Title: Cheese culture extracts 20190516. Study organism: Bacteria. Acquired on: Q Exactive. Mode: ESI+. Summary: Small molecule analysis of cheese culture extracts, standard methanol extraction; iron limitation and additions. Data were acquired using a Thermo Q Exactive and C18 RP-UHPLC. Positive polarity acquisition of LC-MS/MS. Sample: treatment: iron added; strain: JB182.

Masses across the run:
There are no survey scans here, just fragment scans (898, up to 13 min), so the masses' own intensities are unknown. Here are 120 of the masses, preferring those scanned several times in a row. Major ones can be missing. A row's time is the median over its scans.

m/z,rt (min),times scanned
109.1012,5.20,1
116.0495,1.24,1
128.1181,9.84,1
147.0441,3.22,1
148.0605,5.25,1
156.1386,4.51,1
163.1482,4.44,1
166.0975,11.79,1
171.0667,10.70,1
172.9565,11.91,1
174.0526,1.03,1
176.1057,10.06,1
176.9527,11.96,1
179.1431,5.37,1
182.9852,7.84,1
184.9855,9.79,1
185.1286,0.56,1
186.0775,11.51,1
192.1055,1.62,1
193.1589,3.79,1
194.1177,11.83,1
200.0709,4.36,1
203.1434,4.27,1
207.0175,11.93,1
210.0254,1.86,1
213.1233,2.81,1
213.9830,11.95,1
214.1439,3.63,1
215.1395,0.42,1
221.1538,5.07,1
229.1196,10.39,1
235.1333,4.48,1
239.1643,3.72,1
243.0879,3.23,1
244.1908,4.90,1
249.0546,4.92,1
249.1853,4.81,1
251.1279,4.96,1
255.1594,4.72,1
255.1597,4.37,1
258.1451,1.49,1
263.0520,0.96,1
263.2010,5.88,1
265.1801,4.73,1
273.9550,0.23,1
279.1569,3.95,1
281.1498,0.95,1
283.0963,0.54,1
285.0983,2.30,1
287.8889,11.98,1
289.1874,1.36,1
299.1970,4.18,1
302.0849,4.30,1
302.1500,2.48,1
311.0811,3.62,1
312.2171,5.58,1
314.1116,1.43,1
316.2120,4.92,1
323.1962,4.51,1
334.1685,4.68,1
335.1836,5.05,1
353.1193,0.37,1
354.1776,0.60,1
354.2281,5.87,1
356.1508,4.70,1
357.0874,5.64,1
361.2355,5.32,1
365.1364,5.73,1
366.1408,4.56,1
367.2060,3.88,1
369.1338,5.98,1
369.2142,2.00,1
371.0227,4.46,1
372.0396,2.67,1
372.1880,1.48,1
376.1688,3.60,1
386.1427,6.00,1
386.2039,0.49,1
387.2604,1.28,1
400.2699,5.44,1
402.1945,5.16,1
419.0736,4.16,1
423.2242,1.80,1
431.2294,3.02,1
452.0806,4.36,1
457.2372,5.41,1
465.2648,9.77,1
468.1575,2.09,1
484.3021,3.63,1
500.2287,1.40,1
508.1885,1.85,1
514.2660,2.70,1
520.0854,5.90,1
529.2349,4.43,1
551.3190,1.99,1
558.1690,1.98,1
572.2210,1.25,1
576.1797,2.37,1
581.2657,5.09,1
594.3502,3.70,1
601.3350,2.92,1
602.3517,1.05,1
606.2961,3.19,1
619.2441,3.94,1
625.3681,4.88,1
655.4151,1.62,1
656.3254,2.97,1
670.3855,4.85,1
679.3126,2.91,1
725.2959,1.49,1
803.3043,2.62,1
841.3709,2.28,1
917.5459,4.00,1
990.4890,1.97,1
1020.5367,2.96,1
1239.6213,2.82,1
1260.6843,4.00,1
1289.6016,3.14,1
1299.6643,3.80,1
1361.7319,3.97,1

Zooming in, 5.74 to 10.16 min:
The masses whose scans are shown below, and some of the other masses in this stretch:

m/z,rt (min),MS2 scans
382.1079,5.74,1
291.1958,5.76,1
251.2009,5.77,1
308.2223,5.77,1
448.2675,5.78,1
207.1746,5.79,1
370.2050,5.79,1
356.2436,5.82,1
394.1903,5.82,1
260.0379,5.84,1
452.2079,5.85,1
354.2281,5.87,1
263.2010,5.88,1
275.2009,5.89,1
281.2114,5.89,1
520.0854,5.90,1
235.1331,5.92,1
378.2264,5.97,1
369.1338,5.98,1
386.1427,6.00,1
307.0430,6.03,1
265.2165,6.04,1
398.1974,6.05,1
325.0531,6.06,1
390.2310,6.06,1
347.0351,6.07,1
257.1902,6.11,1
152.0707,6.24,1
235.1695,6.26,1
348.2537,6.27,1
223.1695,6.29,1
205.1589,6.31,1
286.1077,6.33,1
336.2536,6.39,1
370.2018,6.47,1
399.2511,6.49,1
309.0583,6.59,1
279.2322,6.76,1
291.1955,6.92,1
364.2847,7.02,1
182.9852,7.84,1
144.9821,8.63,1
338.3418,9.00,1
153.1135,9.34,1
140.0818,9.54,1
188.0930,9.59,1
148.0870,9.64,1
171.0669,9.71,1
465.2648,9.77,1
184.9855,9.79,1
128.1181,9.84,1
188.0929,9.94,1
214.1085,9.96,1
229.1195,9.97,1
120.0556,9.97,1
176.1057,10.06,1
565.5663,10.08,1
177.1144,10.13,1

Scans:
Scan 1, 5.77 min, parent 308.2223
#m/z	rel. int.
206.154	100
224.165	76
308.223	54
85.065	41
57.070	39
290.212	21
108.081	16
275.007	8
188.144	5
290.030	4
Ion C18H30NO3+, likely [M+H]+ of C18H29NO3; structure open. (p = 0.99)

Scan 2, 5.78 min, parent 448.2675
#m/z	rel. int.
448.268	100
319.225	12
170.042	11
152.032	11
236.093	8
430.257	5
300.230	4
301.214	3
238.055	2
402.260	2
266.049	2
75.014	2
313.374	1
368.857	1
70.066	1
Ion C23H39NNaO6+, likely [M+Na]+ of C23H39NO6; structure open. (p = 0.98)

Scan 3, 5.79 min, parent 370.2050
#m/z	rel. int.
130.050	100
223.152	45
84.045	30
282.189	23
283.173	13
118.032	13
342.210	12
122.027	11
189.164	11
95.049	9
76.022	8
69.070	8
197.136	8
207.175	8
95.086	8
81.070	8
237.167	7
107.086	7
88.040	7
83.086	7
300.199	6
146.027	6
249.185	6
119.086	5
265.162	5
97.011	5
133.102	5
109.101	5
Tentative composition C19H32NO4S+. (p = 0.81) Likely class: Carboxylic acids and derivatives.

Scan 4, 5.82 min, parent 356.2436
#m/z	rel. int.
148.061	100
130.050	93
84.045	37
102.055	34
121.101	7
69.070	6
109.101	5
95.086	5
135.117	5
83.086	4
A weak lead: FA 14:1 amide of glutamic acid, C19H33NO5, [M+H]+. (p = 0.68)

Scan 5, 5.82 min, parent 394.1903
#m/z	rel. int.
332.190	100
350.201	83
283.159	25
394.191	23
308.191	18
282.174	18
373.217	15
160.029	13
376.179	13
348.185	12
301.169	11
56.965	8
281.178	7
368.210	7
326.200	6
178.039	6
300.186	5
Candidate ion formulas, none certain: C17H34NO5P2+ 0.10. Neutral losses: H2O to 376.179, CO2 to 350.201, CH2O2 to 348.185, C3H2O3 to 308.191.

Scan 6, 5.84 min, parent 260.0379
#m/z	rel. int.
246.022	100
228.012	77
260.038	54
Ion C13H10NO3S+, likely [M+H]+ of C13H9NO3S; structure open. (p = 0.99)

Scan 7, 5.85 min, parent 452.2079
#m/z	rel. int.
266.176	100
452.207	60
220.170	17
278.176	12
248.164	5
Candidate ion formulas, none certain: C26H30NO6+ 0.85; C21H35NNaO6S+ 0.13.

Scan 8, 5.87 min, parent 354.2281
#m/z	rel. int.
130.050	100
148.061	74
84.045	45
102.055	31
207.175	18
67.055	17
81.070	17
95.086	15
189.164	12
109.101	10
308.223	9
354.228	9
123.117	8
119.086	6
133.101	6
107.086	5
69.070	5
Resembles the [M+H-H2O]+ spectrum of 3-hydroxylauroyl glutamic acid (CCCCCCCCCC(O)CC(=O)NC(CCC(=O)O)C(=O)O, m/z 328.2118); the precursor differs by +C2H2. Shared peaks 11, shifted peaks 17. That gives C19H32NO5+. Reads as C2H2 more (two carbons and a double bond).

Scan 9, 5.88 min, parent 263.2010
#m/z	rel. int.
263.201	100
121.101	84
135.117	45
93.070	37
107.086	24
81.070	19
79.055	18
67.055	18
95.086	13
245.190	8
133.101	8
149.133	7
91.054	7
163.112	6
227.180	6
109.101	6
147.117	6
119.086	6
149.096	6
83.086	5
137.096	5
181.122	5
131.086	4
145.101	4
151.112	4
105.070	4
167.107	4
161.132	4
The ion is C17H27O2+. (p = 1.00)

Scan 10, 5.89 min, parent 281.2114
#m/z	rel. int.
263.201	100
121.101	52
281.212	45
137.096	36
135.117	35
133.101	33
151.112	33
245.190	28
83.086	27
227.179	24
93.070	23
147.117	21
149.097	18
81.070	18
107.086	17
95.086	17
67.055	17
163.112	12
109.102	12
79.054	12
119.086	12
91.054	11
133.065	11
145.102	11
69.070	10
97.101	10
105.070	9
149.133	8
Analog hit: FA 18:2;O3 | [M+H-H2O]+ | delta -30.0106 | -CH2O. 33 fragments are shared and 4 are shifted. Ion formula C17H29O3+. The formula is firmer than the structure.

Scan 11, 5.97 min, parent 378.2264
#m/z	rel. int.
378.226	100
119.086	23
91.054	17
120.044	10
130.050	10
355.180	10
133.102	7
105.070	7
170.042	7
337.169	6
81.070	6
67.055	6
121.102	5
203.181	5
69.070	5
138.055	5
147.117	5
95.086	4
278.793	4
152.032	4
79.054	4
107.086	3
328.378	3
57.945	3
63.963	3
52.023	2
Tentative composition C19H33NNaO5+. This ion alone may not settle the call. (p = 0.57)

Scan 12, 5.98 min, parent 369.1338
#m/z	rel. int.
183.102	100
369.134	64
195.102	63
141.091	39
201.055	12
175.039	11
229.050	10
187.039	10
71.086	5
Ion C21H21O6+, likely [M+H]+ of C21H20O6; structure open. (p = 0.86)

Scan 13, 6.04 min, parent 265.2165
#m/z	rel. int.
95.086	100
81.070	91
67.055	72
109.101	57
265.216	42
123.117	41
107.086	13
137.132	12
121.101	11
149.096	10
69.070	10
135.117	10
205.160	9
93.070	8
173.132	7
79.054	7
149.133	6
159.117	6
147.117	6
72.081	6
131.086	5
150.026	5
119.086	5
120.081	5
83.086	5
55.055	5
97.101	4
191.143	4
The ion is C17H29O2+. (p = 1.00)

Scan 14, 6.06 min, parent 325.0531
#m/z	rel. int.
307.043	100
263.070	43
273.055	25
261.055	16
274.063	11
Tentative composition C18H13O4S+. (p = 0.70)

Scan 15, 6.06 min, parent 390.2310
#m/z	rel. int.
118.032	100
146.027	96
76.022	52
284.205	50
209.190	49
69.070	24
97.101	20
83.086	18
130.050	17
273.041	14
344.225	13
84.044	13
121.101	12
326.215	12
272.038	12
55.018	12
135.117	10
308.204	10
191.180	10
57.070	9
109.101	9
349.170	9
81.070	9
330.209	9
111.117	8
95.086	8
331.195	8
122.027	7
Ion C19H36NO5S+, likely [M+H]+ of C19H35NO5S; structure open. (p = 0.99).
Ranked candidates for C19H35NO5S [M+H]+: CCCCCCCCCCCC(CC(=O)O)SCC(NC(C)=O)C(=O)O (in silico) 0.11; CCCCCCCCC(C)C(SCC(NC(C)=O)C(=O)O)C(C)C(=O)O (in silico) 0.03; CCCCCCCCCCCC(O)CC(=O)SCC(NC(C)=O)C(=O)O (in silico) 0.03; not listed 0.83

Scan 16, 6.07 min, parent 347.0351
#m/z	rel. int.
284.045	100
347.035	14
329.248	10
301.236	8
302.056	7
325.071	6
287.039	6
Tentative composition C18H12NaO4S+. This ion alone may not settle the call. (p = 0.69)

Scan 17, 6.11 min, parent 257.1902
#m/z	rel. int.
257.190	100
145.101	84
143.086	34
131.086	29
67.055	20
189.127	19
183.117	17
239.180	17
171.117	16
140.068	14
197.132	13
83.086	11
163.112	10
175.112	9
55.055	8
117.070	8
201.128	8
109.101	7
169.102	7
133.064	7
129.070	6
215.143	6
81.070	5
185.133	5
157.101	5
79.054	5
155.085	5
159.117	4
The ion is C18H25O+. (p = 1.00)

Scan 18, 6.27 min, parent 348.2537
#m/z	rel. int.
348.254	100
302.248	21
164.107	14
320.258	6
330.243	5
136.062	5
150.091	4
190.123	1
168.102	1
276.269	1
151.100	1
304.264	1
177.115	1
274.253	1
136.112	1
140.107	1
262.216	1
The ion is C21H34NO3+. (p = 1.00)

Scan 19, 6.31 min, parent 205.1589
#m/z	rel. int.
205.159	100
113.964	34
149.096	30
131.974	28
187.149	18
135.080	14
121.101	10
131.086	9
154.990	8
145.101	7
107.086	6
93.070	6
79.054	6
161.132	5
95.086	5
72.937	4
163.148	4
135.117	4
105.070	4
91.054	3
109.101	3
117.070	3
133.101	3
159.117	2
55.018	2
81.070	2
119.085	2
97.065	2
The ion is C14H21O+. (p = 1.00)

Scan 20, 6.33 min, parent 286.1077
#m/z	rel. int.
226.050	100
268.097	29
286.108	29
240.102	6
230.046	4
Ion C16H16NO4+, likely [M+H]+ of C16H15NO4; structure open. (p = 0.78)

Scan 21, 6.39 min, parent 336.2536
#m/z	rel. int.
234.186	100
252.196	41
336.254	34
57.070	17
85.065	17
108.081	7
The ion is C20H34NO3+. (p = 1.00)

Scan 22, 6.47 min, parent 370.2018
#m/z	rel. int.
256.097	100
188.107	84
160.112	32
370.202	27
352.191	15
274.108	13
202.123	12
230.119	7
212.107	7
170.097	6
The ion is C22H28NO4+. (p = 0.99)

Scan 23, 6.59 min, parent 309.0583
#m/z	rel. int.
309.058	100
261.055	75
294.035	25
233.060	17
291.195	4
Precursor ion composition C18H13O3S+; no structure assigned.

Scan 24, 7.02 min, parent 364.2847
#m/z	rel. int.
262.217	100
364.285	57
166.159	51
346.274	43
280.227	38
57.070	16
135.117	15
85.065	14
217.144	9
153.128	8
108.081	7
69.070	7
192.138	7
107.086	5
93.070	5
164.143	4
Ion C22H38NO3+, likely [M+H]+ of C22H37NO3; structure open. (p = 0.98)

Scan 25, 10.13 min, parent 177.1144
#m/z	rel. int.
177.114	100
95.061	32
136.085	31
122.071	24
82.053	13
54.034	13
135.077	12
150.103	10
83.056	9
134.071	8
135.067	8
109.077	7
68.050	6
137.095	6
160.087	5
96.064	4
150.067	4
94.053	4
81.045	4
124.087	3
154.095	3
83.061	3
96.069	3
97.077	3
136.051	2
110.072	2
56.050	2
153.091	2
The ion is C9H13N4+. (p = 1.00)

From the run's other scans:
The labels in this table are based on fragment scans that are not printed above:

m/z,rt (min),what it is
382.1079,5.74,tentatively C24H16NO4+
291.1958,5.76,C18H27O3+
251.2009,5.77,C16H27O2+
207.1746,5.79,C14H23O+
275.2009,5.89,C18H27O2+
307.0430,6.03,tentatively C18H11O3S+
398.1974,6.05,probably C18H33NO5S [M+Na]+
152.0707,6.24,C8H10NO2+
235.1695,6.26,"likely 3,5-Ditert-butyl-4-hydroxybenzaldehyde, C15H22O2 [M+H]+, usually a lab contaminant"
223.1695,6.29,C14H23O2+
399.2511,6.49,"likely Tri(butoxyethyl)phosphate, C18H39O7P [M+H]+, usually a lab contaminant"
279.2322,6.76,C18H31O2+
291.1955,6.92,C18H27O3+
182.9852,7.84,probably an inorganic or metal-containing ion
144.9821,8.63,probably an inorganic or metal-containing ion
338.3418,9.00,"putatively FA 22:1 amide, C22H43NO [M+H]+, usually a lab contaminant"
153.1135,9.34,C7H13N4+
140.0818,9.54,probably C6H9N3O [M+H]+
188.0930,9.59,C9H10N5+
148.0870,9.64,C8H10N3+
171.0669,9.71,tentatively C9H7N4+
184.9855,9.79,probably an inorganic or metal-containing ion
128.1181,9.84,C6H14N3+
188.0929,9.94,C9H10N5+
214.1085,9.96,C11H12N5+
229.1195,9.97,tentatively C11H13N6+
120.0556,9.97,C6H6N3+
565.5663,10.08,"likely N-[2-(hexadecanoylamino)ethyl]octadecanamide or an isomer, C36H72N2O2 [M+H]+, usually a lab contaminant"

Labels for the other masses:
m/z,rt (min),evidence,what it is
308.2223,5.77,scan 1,probably C18H29NO3 [M+H]+
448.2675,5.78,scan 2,probably C23H39NO6 [M+Na]+
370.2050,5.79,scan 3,tentatively C19H32NO4S+
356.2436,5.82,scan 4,"tentatively FA 14:1 amide of glutamic acid, C19H33NO5 [M+H]+"
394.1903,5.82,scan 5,unlabelled
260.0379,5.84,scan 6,probably C13H9NO3S [M+H]+
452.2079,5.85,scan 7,unlabelled
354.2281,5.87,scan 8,C19H32NO5+
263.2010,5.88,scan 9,C17H27O2+
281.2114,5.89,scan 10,C17H29O3+
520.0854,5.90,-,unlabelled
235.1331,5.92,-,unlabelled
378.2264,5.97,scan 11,tentatively C19H33NNaO5+
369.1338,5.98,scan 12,probably C21H20O6 [M+H]+
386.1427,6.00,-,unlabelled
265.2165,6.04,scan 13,C17H29O2+
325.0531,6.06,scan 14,tentatively C18H13O4S+
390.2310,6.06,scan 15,probably C19H35NO5S [M+H]+
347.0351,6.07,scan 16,tentatively C18H12NaO4S+
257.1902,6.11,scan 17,C18H25O+
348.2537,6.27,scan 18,C21H34NO3+
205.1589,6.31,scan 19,C14H21O+
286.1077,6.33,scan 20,probably C16H15NO4 [M+H]+
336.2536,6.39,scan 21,C20H34NO3+
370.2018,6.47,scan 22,C22H28NO4+
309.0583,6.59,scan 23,C18H13O3S+
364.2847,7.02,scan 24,probably C22H37NO3 [M+H]+
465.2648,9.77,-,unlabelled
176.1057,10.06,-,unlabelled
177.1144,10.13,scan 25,C9H13N4+